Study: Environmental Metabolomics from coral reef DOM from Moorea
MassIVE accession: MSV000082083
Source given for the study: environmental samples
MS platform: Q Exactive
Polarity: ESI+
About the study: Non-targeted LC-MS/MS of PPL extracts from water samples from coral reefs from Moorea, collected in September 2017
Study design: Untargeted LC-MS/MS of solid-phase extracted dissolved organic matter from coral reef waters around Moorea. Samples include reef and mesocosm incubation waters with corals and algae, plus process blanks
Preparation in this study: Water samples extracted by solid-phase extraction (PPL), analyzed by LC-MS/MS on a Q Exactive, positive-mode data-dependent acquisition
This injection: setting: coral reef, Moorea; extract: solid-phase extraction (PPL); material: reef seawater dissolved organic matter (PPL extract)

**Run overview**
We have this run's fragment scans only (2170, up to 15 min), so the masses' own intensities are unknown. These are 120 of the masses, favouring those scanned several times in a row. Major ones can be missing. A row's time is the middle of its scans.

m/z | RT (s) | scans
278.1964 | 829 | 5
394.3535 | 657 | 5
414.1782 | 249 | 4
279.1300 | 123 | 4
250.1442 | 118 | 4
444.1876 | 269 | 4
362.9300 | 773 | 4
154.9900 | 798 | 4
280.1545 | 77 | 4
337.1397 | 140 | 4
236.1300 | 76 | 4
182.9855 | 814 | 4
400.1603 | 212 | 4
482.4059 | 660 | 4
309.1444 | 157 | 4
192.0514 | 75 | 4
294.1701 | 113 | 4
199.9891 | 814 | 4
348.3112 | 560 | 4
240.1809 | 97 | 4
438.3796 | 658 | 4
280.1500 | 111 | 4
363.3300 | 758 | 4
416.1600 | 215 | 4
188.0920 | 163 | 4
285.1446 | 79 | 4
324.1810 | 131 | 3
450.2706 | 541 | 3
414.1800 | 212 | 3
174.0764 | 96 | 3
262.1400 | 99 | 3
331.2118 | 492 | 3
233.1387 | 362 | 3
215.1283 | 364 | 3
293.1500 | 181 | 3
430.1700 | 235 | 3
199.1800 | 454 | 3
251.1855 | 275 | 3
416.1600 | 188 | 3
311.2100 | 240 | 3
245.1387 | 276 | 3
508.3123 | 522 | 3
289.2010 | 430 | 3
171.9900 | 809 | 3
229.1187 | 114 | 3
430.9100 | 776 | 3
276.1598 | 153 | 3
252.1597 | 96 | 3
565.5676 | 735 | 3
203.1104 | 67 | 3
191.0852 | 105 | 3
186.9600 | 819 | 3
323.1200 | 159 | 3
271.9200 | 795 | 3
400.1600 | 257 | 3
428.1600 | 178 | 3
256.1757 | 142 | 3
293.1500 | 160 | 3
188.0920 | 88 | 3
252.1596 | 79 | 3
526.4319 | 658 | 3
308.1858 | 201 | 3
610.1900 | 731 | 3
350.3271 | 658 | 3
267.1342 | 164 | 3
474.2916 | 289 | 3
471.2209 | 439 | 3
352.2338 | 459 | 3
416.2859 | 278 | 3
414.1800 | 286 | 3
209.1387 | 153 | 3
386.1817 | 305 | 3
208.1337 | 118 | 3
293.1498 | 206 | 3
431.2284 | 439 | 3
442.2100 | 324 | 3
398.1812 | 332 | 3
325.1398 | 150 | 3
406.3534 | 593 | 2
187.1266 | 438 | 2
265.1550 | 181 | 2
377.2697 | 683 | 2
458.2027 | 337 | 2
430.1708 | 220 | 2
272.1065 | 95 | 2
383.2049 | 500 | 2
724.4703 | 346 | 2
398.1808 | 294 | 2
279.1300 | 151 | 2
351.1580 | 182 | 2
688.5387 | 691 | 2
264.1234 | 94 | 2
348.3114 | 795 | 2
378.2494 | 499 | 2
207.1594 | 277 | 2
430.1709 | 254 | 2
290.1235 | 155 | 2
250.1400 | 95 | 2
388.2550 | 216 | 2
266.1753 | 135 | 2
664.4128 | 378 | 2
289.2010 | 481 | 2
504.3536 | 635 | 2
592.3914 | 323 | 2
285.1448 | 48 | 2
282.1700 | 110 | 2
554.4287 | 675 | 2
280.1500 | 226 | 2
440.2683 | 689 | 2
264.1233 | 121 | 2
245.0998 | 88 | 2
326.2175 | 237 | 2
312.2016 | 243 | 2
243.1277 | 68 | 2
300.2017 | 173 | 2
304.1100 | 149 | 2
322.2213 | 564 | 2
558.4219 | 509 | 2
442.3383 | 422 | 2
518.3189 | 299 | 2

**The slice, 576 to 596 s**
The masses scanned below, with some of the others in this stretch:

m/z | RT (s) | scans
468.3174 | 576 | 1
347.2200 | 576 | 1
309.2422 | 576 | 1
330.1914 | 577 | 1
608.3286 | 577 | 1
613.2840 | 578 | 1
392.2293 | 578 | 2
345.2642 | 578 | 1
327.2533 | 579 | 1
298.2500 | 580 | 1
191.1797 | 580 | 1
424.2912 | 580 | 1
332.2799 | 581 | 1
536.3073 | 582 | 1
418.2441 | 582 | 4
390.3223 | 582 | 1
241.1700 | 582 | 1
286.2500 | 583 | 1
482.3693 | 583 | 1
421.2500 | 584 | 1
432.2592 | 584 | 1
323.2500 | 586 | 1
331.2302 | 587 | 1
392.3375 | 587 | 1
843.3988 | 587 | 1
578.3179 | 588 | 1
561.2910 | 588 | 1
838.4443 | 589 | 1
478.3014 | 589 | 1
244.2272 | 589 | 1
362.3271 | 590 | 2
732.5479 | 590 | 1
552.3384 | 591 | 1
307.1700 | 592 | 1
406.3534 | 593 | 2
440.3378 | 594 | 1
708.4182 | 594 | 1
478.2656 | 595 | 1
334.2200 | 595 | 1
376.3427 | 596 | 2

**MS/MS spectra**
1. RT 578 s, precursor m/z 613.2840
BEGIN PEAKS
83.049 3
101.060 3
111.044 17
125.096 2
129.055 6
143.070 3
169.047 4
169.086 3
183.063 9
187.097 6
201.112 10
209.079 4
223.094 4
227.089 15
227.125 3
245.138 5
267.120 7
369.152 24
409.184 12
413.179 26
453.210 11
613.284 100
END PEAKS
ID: Ion C28H46NaO13+, likely [M+Na]+ of C28H46O13; structure open. (p = 0.96).
Assigned peaks: 613.284 C28H46NaO13+ precursor; 453.210 C21H34NaO9+; 413.179 C18H30NaO9+; 409.184 C19H30NaO8+; 369.152 C16H26NaO8+; 267.120 C12H20NaO5+; 245.138 C12H21O5+; 227.125 C10H20NaO4+; 227.089 C9H16NaO5+; 223.094 C10H16NaO4+; 209.079 C9H14NaO4+; 201.112 C10H17O4+; 187.097 C9H15O4+; 183.063 C7H12NaO4+; 169.086 C9H13O3+; 169.047 C6H10NaO4+; 143.070 C7H11O3+; 129.055 C6H9O3+; 125.096 C8H13O+; 111.044 C6H7O2+; 101.060 C5H9O2+; 83.049 C5H7O+

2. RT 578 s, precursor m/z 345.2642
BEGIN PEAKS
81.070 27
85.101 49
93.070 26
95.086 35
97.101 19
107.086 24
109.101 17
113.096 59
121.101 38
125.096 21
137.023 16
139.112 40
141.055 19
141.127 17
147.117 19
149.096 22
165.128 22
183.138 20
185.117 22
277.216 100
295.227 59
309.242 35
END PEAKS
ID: A weak lead: FA 18:1;O3 methyl ester, C19H36O5, [M+H]+. (p = 0.53).
Assigned peaks: 309.242 C19H33O3+ (loss of 2 H2O); 295.227 C18H31O3+; 277.216 C18H29O2+; 185.117 C10H17O3+; 183.138 C11H19O2+; 165.128 C11H17O+; 149.096 C10H13O+; 147.117 C11H15+; 141.127 C9H17O+; 141.055 C7H9O3+; 139.112 C9H15O+; 125.096 C8H13O+; 121.101 C9H13+; 113.096 C7H13O+; 109.101 C8H13+; 107.086 C8H11+; 97.101 C7H13+; 95.086 C7H11+; 93.070 C7H9+; 85.101 C6H13+; 81.070 C6H9+

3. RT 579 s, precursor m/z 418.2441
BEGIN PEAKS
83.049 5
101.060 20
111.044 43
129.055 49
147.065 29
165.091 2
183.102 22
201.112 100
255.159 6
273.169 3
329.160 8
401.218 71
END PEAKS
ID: Ion formula C20H36NO8+; adduct and structure open. (p = 1.00).
Assigned peaks: 401.218 C20H33O8+ (loss of NH3); 329.160 C16H25O7+ (loss of C4H11NO); 255.159 C14H23O4+; 201.112 C10H17O4+; 183.102 C10H15O3+; 147.065 C6H11O4+; 129.055 C6H9O3+; 111.044 C6H7O2+; 101.060 C5H9O2+; 83.049 C5H7O+

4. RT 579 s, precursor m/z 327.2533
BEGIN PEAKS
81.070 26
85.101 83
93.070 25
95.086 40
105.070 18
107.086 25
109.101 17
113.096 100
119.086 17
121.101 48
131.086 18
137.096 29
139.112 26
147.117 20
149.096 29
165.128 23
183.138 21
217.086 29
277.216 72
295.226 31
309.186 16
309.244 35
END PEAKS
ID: Elutes with scan 2, and the two masses fit one molecule, C19H36O5, as [M+H]+ there and [M+H-H2O]+ here. The ion is then C19H35O4+.
Assigned peaks: 309.244 C19H33O3+ (loss of H2O); 277.216 C18H29O2+; 183.138 C11H19O2+; 165.128 C11H17O+; 149.096 C10H13O+; 147.117 C11H15+; 139.112 C9H15O+; 137.096 C9H13O+; 131.086 C10H11+; 121.101 C9H13+; 119.086 C9H11+; 113.096 C7H13O+; 109.101 C8H13+; 107.086 C8H11+; 105.070 C8H9+; 95.086 C7H11+; 93.070 C7H9+; 85.101 C6H13+; 81.070 C6H9+

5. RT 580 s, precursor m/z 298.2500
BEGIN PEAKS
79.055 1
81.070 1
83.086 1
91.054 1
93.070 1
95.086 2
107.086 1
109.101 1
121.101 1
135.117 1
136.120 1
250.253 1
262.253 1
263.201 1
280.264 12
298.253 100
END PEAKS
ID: Fragments with one fitting formula: 135.117 C10H15+, 121.101 C9H13+, 109.101 C8H13+, 107.086 C8H11+, 95.086 C7H11+, 93.070 C7H9+, 83.086 C6H11+, 81.070 C6H9+, 79.055 C6H7+. Formula: undetermined. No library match.

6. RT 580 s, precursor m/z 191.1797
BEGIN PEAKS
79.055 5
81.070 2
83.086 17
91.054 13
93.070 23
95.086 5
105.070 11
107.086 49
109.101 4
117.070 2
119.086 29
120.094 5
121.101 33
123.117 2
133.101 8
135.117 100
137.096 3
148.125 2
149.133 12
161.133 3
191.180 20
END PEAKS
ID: Ion formula C14H23+; adduct and structure open. Possibly formed in the source. (p = 1.00).
Assigned peaks: 191.180 C14H23+ precursor; 149.133 C11H17+ (loss of C3H6); 135.117 C10H15+ (loss of C4H8); 133.101 C10H13+ (loss of C4H10); 121.101 C9H13+ (loss of C5H10); 119.086 C9H11+ (loss of C5H12); 109.101 C8H13+ (loss of C6H10); 107.086 C8H11+ (loss of C6H12); 105.070 C8H9+ (loss of C6H14); 95.086 C7H11+ (loss of C7H12); 93.070 C7H9+ (loss of C7H14); 91.054 C7H7+; 83.086 C6H11+; 79.055 C6H7+

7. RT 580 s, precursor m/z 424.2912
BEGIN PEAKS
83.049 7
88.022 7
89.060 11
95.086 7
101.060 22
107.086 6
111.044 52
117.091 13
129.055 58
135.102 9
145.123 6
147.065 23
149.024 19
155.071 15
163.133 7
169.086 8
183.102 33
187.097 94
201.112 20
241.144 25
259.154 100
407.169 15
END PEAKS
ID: Fragments with one fitting formula: 169.086 C9H13O3+, 163.133 C8H19O3+, 155.071 C8H11O3+, 147.065 C6H11O4+, 145.123 C8H17O2+, 135.102 C6H15O3+, 129.055 C6H9O3+, 117.091 C6H13O2+, 111.044 C6H7O2+, 107.086 C8H11+, 101.060 C5H9O2+, 95.086 C7H11+, 89.060 C4H9O2+, 83.049 C5H7O+. Tentative formulas, best first: C20H42NO8+, score 0.32. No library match.

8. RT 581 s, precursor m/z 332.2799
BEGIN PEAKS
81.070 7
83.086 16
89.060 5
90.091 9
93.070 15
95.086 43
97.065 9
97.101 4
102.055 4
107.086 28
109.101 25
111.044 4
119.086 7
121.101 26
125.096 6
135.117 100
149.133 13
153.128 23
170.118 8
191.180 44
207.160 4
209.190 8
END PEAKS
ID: Ion C18H38NO4+, likely [M+NH4]+ of C18H34O4; structure open. (p = 0.88).
Candidates for C18H34O4 [M+NH4]+, with the chance of each: CC(C)CC(C)(C#CC(C)(CC(C)C)OCCO)OCCO: 0.29; none of these: 0.71
Assigned peaks: 170.118 C9H16NO2+; 153.128 C10H17O+; 149.133 C11H17+; 135.117 C10H15+; 125.096 C8H13O+; 121.101 C9H13+; 119.086 C9H11+; 111.044 C6H7O2+; 109.101 C8H13+; 107.086 C8H11+; 97.065 C6H9O+; 95.086 C7H11+; 93.070 C7H9+; 83.086 C6H11+; 81.070 C6H9+

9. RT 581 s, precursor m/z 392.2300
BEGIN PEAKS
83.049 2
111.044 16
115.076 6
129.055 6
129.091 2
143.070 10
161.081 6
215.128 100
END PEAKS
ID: Ion C18H34NO8+, likely [M+NH4]+ of C18H30O8; structure open. (p = 0.98).
Candidates for C18H30O8 [M+NH4]+, with the chance of each: COC(=O)CCCCC(=O)OCCCCOC(=O)CCCCC(=O)OC: 0.26; none of these: 0.74
Assigned peaks: 215.128 C11H19O4+; 161.081 C7H13O4+; 143.070 C7H11O3+; 129.055 C6H9O3+; 115.076 C6H11O2+; 111.044 C6H7O2+

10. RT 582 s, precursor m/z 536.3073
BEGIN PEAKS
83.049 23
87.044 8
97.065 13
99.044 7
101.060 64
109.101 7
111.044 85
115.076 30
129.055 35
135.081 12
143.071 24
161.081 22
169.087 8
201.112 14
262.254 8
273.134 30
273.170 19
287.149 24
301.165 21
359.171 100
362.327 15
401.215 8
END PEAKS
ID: Ion C25H46NO11+, likely [M+NH4]+ of C25H42O11; structure open. (p = 0.98).
Assigned peaks: 359.171 C17H27O8+; 301.165 C15H25O6+; 287.149 C14H23O6+; 273.170 C14H25O5+; 273.134 C13H21O6+; 262.254 C18H32N+; 201.112 C10H17O4+; 169.087 C9H13O3+; 161.081 C7H13O4+; 143.071 C7H11O3+; 135.081 C9H11O+; 129.055 C6H9O3+; 115.076 C6H11O2+; 111.044 C6H7O2+; 109.101 C8H13+; 101.060 C5H9O2+; 99.044 C5H7O2+; 97.065 C6H9O+; 87.044 C4H7O2+; 83.049 C5H7O+

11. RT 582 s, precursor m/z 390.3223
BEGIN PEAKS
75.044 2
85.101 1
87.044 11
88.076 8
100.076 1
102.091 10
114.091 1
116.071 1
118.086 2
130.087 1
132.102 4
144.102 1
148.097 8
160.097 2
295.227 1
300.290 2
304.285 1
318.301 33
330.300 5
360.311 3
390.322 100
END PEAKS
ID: Ion formula C21H44NO5+; adduct and structure open. (p = 0.98).
Assigned peaks: 390.322 C21H44NO5+ precursor; 360.311 C20H42NO4+ (loss of CH2O); 330.300 C19H40NO3+ (loss of C2H4O2); 318.301 C18H40NO3+ (loss of C3H4O2); 300.290 C18H38NO2+ (loss of C3H6O3); 160.097 C7H14NO3+; 148.097 C6H14NO3+; 132.102 C6H14NO2+; 118.086 C5H12NO2+; 102.091 C5H12NO+; 88.076 C4H10NO+; 87.044 C4H7O2+; 75.044 C3H7O2+

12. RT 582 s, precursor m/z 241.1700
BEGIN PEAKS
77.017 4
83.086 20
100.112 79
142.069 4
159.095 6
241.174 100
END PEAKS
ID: Tentative formulas, best first: C16H21N2+, score 0.65. The first would be C16H20N2 as [M+H]+. Under C16H21N2+: fragments: 100.112 C6H14N+, 83.086 C6H11+. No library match.

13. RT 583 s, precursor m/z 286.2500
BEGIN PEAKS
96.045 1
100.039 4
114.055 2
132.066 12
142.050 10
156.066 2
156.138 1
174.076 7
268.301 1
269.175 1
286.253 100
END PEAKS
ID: Fragments with one fitting formula: 114.055 C5H8NO2+, 100.039 C4H6NO2+. Formula: undetermined. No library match.

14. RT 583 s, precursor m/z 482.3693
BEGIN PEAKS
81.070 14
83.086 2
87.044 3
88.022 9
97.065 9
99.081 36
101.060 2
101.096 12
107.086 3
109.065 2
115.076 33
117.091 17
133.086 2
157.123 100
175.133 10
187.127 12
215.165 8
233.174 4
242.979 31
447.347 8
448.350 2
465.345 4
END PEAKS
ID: Ion C24H52NO8+, likely [M+NH4]+ of C24H48O8; structure open. (p = 0.96).
Candidates for C24H48O8 [M+NH4]+, with the chance of each: C=CCOCC(C)OCC(C)OCC(C)OCC(C)OCC(C)OCC(C)OCC(C)O (in silico): 0.16; 1,5,9,13,17,21,25,29-octaoxacyclodotriacontane, C1COCCCOCCCOCCCOCCCOCCCOCCCOCCCOC1: 0.05; CCC(C)(C)C(=O)OCCCOCCCOCCCOCCCOCCCOCCCO: 0.05; none of these: 0.74
Assigned peaks: 215.165 C12H23O3+; 175.133 C9H19O3+; 157.123 C9H17O2+; 117.091 C6H13O2+; 115.076 C6H11O2+; 101.096 C6H13O+; 99.081 C6H11O+; 97.065 C6H9O+; 81.070 C6H9+

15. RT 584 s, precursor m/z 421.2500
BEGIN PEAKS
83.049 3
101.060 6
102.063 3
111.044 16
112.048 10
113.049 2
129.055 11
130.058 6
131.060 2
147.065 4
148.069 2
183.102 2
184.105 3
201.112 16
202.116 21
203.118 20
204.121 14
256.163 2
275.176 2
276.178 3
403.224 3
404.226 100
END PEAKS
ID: Likely magnesium adduct ion: MgC18H39NO8+. (p = 0.69)

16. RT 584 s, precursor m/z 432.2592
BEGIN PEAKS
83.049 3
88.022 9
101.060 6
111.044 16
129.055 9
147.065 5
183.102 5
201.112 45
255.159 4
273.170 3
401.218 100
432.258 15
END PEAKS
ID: Ion formula probably C21H38NO8+. (p = 0.69).
Assigned peaks: 432.258 C21H38NO8+ precursor; 401.218 C20H33O8+ (loss of CH5N); 255.159 C14H23O4+; 201.112 C10H17O4+; 183.102 C10H15O3+; 147.065 C6H11O4+; 129.055 C6H9O3+; 111.044 C6H7O2+; 101.060 C5H9O2+

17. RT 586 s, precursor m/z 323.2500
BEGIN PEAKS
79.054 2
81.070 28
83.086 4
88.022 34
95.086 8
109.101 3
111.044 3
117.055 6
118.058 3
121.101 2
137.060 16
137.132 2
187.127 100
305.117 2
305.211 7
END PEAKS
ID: Fragments with one fitting formula: 117.055 C5H9O3+, 95.086 C7H11+, 81.070 C6H9+. Formula: undetermined. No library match.

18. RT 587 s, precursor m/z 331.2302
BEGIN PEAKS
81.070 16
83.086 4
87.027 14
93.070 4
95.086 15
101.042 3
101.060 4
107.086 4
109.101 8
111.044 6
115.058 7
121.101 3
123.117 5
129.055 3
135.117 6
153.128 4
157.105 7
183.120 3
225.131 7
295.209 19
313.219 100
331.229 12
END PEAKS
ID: Ion C18H35O3S+, likely [M+H]+ of C18H34O3S; structure open. (p = 0.80).
Candidates for C18H34O3S [M+H]+, with the chance of each: O=C(O)CCCCCCCC1CCC(CCCCCCO)S1 (in silico): 0.07; 8-[3-[(2R)-2-hydroxyoctyl]thiiran-2-yl]octanoic acid, CCCCCCC(O)CC1SC1CCCCCCCC(=O)O: 0.04; none of these: 0.89
Assigned peaks: 331.229 C18H35O3S+ precursor; 313.219 C18H33O2S+ (loss of H2O); 295.209 C18H31OS+ (loss of 2 H2O); 157.105 C9H17S+; 135.117 C10H15+; 123.117 C9H15+; 115.058 C6H11S+; 111.044 C6H7O2+; 109.101 C8H13+; 107.086 C8H11+; 95.086 C7H11+; 93.070 C7H9+; 87.027 C4H7S+; 83.086 C6H11+; 81.070 C6H9+

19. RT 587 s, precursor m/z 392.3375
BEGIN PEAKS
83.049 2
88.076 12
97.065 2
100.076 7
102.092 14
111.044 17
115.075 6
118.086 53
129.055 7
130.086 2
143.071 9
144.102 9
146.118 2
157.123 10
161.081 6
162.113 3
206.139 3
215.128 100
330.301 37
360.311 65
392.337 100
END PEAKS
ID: Ion formula probably C21H46NO5+. (p = 0.53).
Assigned peaks: 392.337 C21H46NO5+ precursor; 360.311 C20H42NO4+ (loss of CH4O); 330.301 C19H40NO3+ (loss of C2H6O2); 215.128 C11H19O4+; 161.081 C7H13O4+; 157.123 C9H17O2+; 144.102 C7H14NO2+; 143.071 C7H11O3+; 129.055 C6H9O3+; 118.086 C5H12NO2+; 115.075 C6H11O2+; 111.044 C6H7O2+; 102.092 C5H12NO+; 100.076 C5H10NO+; 88.076 C4H10NO+

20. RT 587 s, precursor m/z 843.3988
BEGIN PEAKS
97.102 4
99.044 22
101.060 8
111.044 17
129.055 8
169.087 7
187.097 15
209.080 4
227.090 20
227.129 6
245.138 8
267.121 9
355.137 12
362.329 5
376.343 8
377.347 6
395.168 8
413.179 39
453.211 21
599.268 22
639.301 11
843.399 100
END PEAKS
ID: Ion formula probably C39H64NaO18+. (p = 0.64).
Assigned peaks: 843.399 C39H64NaO18+ precursor; 599.268 C27H44NaO13+; 413.179 C18H30NaO9+; 395.168 C18H28NaO8+; 355.137 C15H24NaO8+; 267.121 C12H20NaO5+; 245.138 C12H21O5+; 227.129 C12H19O4+; 227.090 C9H16NaO5+; 187.097 C9H15O4+; 169.087 C9H13O3+; 129.055 C6H9O3+; 111.044 C6H7O2+; 101.060 C5H9O2+; 99.044 C5H7O2+; 97.102 C7H13+

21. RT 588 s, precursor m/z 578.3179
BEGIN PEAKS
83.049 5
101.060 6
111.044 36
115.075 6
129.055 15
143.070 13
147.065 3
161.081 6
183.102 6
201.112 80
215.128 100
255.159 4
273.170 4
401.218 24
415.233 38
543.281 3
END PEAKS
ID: Ion C27H48NO12+, likely [M+NH4]+ of C27H44O12; structure open. (p = 0.95). Likely class: Carboxylic acids and derivatives.
Candidates for C27H44O12 [M+NH4]+, with the chance of each: COC(=O)CCCCC(=O)OCCCCOC(=O)CCCCC(=O)OCCCCOC(=O)CCCCC(=O)O (in silico): 0.15; none of these: 0.85
Assigned peaks: 415.233 C21H35O8+; 401.218 C20H33O8+; 215.128 C11H19O4+; 201.112 C10H17O4+; 183.102 C10H15O3+; 161.081 C7H13O4+; 143.070 C7H11O3+; 129.055 C6H9O3+; 115.075 C6H11O2+; 111.044 C6H7O2+; 101.060 C5H9O2+; 83.049 C5H7O+

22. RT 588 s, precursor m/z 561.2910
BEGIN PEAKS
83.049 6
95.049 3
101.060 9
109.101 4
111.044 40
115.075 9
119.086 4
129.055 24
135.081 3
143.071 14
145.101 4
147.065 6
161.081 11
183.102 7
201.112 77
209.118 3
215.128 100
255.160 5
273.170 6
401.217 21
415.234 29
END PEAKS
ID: Comes out with scan 21, and the two masses fit one molecule, C27H44O12, as [M+NH4]+ there and [M+H]+ here. That would make the ion C27H45O12+.
Assigned peaks: 415.234 C21H35O8+; 401.217 C20H33O8+; 273.170 C14H25O5+; 255.160 C14H23O4+; 215.128 C11H19O4+; 201.112 C10H17O4+; 183.102 C10H15O3+; 161.081 C7H13O4+; 147.065 C6H11O4+; 143.071 C7H11O3+; 129.055 C6H9O3+; 115.075 C6H11O2+; 111.044 C6H7O2+; 109.101 C8H13+; 101.060 C5H9O2+; 83.049 C5H7O+

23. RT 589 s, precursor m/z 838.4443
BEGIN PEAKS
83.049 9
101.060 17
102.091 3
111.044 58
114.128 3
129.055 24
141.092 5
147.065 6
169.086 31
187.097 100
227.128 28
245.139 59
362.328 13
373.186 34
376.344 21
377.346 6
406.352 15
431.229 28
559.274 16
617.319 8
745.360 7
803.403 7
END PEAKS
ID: Ion formula probably C39H68NO18+. (p = 0.82).
Assigned peaks: 617.319 C30H49O13+; 559.274 C27H43O12+; 431.229 C21H35O9+; 406.352 C22H48NO5+; 376.344 C21H46NO4+; 373.186 C18H29O8+; 362.328 C20H44NO4+; 245.139 C12H21O5+; 227.128 C12H19O4+; 187.097 C9H15O4+; 169.086 C9H13O3+; 147.065 C6H11O4+; 141.092 C8H13O2+; 129.055 C6H9O3+; 111.044 C6H7O2+; 101.060 C5H9O2+; 83.049 C5H7O+

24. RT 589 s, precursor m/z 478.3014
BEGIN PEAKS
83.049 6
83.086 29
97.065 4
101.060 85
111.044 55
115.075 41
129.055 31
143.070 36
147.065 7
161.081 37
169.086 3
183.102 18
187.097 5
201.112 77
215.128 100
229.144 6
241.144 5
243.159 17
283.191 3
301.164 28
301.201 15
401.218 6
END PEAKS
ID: Ion C23H44NO9+, likely [M+NH4]+ of C23H40O9; structure open. (p = 1.00).
Assigned peaks: 401.218 C20H33O8+; 301.201 C16H29O5+; 301.164 C15H25O6+; 243.159 C13H23O4+; 241.144 C13H21O4+; 229.144 C12H21O4+; 215.128 C11H19O4+; 201.112 C10H17O4+; 187.097 C9H15O4+; 183.102 C10H15O3+; 161.081 C7H13O4+; 147.065 C6H11O4+; 143.070 C7H11O3+; 129.055 C6H9O3+; 115.075 C6H11O2+; 111.044 C6H7O2+; 101.060 C5H9O2+; 83.086 C6H11+; 83.049 C5H7O+

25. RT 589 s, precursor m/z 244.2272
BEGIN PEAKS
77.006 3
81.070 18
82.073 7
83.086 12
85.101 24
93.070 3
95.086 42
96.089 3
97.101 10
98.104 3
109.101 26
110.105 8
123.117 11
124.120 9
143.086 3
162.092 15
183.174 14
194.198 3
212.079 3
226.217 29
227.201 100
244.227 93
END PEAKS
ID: [M+H]+ of C14H29NO2; a weak lead is N-lauroylethanolamine, CCCCCCCCCCCC(=O)NCCO or something close to it. (p = 0.51). Likely class: Organonitrogen compounds.
Assigned peaks: 244.227 C14H30NO2+ precursor; 227.201 C14H27O2+ (loss of NH3); 226.217 C14H28NO+ (loss of H2O); 183.174 C12H23O+ (loss of C2H7NO); 123.117 C9H15+; 109.101 C8H13+; 97.101 C7H13+; 95.086 C7H11+; 85.101 C6H13+; 83.086 C6H11+; 81.070 C6H9+

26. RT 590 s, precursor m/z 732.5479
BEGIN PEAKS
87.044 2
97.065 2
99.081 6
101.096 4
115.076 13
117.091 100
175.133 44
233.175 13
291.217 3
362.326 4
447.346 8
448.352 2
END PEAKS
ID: [M+NH4]+ of C36H74O13, probably PPG (12), CC(O)COC(C)COC(C)COC(C)COC(C)COC(C)COC(C)COC(C)COC(C)COC(C)COC(C)COC(C)CO. (p = 0.89).
Candidates for C36H74O13 [M+NH4]+, with the chance of each: PPG (12), CC(O)COC(C)COC(C)COC(C)COC(C)COC(C)COC(C)COC(C)COC(C)COC(C)COC(C)COC(C)CO: 0.89; none of these: 0.11
Assigned peaks: 233.175 C12H25O4+; 175.133 C9H19O3+; 117.091 C6H13O2+; 115.076 C6H11O2+; 101.096 C6H13O+; 99.081 C6H11O+

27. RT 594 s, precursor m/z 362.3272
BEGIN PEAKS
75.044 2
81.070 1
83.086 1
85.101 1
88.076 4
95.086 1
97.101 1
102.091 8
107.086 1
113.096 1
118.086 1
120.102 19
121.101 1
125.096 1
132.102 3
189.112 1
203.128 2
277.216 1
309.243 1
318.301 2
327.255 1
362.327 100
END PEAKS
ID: Ion C20H44NO4+, likely [M]+ of C20H44NO4; structure open. (p = 0.97). Likely class: Organonitrogen compounds.
Assigned peaks: 362.327 C20H44NO4+ precursor; 318.301 C18H40NO3+ (loss of C2H4O); 132.102 C6H14NO2+; 125.096 C8H13O+; 120.102 C5H14NO2+; 118.086 C5H12NO2+; 113.096 C7H13O+; 102.091 C5H12NO+; 97.101 C7H13+; 95.086 C7H11+; 88.076 C4H10NO+; 85.101 C6H13+; 75.044 C3H7O2+

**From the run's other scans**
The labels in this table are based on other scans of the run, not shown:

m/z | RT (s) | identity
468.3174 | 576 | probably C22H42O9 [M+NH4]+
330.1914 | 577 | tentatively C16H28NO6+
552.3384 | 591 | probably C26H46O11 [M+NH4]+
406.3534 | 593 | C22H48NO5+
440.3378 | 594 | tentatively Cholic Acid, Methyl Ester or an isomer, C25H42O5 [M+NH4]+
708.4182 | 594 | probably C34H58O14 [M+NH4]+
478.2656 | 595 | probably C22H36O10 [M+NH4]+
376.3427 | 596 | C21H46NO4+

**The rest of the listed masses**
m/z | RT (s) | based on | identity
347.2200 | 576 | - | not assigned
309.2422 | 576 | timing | probably [M+H-2H2O]+ of the molecule that gives 345.2642 (tentatively FA 18:1;O3 methyl ester)
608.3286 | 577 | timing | probably [M+NH4]+ of the molecule that gives 613.2840 (C28H46O13)
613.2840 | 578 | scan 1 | probably C28H46O13 [M+Na]+
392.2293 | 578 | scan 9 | probably C18H30O8 [M+NH4]+
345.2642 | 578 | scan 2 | tentatively FA 18:1;O3 methyl ester, C19H36O5 [M+H]+
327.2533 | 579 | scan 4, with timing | probably [M+H-H2O]+ of the molecule that gives 345.2642 (tentatively FA 18:1;O3 methyl ester)
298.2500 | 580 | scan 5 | not assigned
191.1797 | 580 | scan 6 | C14H23+
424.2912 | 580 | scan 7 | not assigned
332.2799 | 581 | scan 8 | probably C18H34O4 [M+NH4]+
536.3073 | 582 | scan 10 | probably C25H42O11 [M+NH4]+
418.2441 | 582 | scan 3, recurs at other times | C20H36NO8+ (perhaps background, or a peak's tail)
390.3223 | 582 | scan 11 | C21H44NO5+
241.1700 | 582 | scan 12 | not assigned
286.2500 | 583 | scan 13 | not assigned
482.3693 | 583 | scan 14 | probably C24H48O8 [M+NH4]+
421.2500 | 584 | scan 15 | probably a magnesium adduct ion
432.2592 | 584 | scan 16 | tentatively C21H38NO8+
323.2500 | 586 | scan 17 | not assigned
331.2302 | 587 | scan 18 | probably C18H34O3S [M+H]+
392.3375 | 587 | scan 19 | tentatively C21H46NO5+
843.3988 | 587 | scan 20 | tentatively C39H64NaO18+
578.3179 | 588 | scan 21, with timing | probably [M+NH4]+ of the molecule that gives 561.2910 (C27H44O12)
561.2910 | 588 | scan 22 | probably C27H44O12 [M+H]+
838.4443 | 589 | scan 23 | tentatively C39H68NO18+
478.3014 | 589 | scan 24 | probably C23H40O9 [M+NH4]+
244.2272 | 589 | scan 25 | tentatively N-lauroylethanolamine or an isomer, C14H29NO2 [M+H]+
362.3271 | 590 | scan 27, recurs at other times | probably C20H44NO4 [M]+ (perhaps background, or a peak's tail)
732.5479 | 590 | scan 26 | likely PPG (12), C36H74O13 [M+NH4]+, usually a lab contaminant
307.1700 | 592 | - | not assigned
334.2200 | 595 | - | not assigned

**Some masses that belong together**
- At 578 s, 2 masses probably come from one molecule, C28H46O13: 613.2840 [M+Na]+ and 608.3286 [M+NH4]+.
- At 578 s, 3 masses probably come from one molecule, tentatively FA 18:1;O3 methyl ester (C19H36O5): 345.2642 [M+H]+, 327.2533 [M+H-H2O]+ and 309.2422 [M+H-2H2O]+.
- At 588 s, 2 masses probably come from one molecule, C27H44O12: 561.2910 [M+H]+ and 578.3179 [M+NH4]+.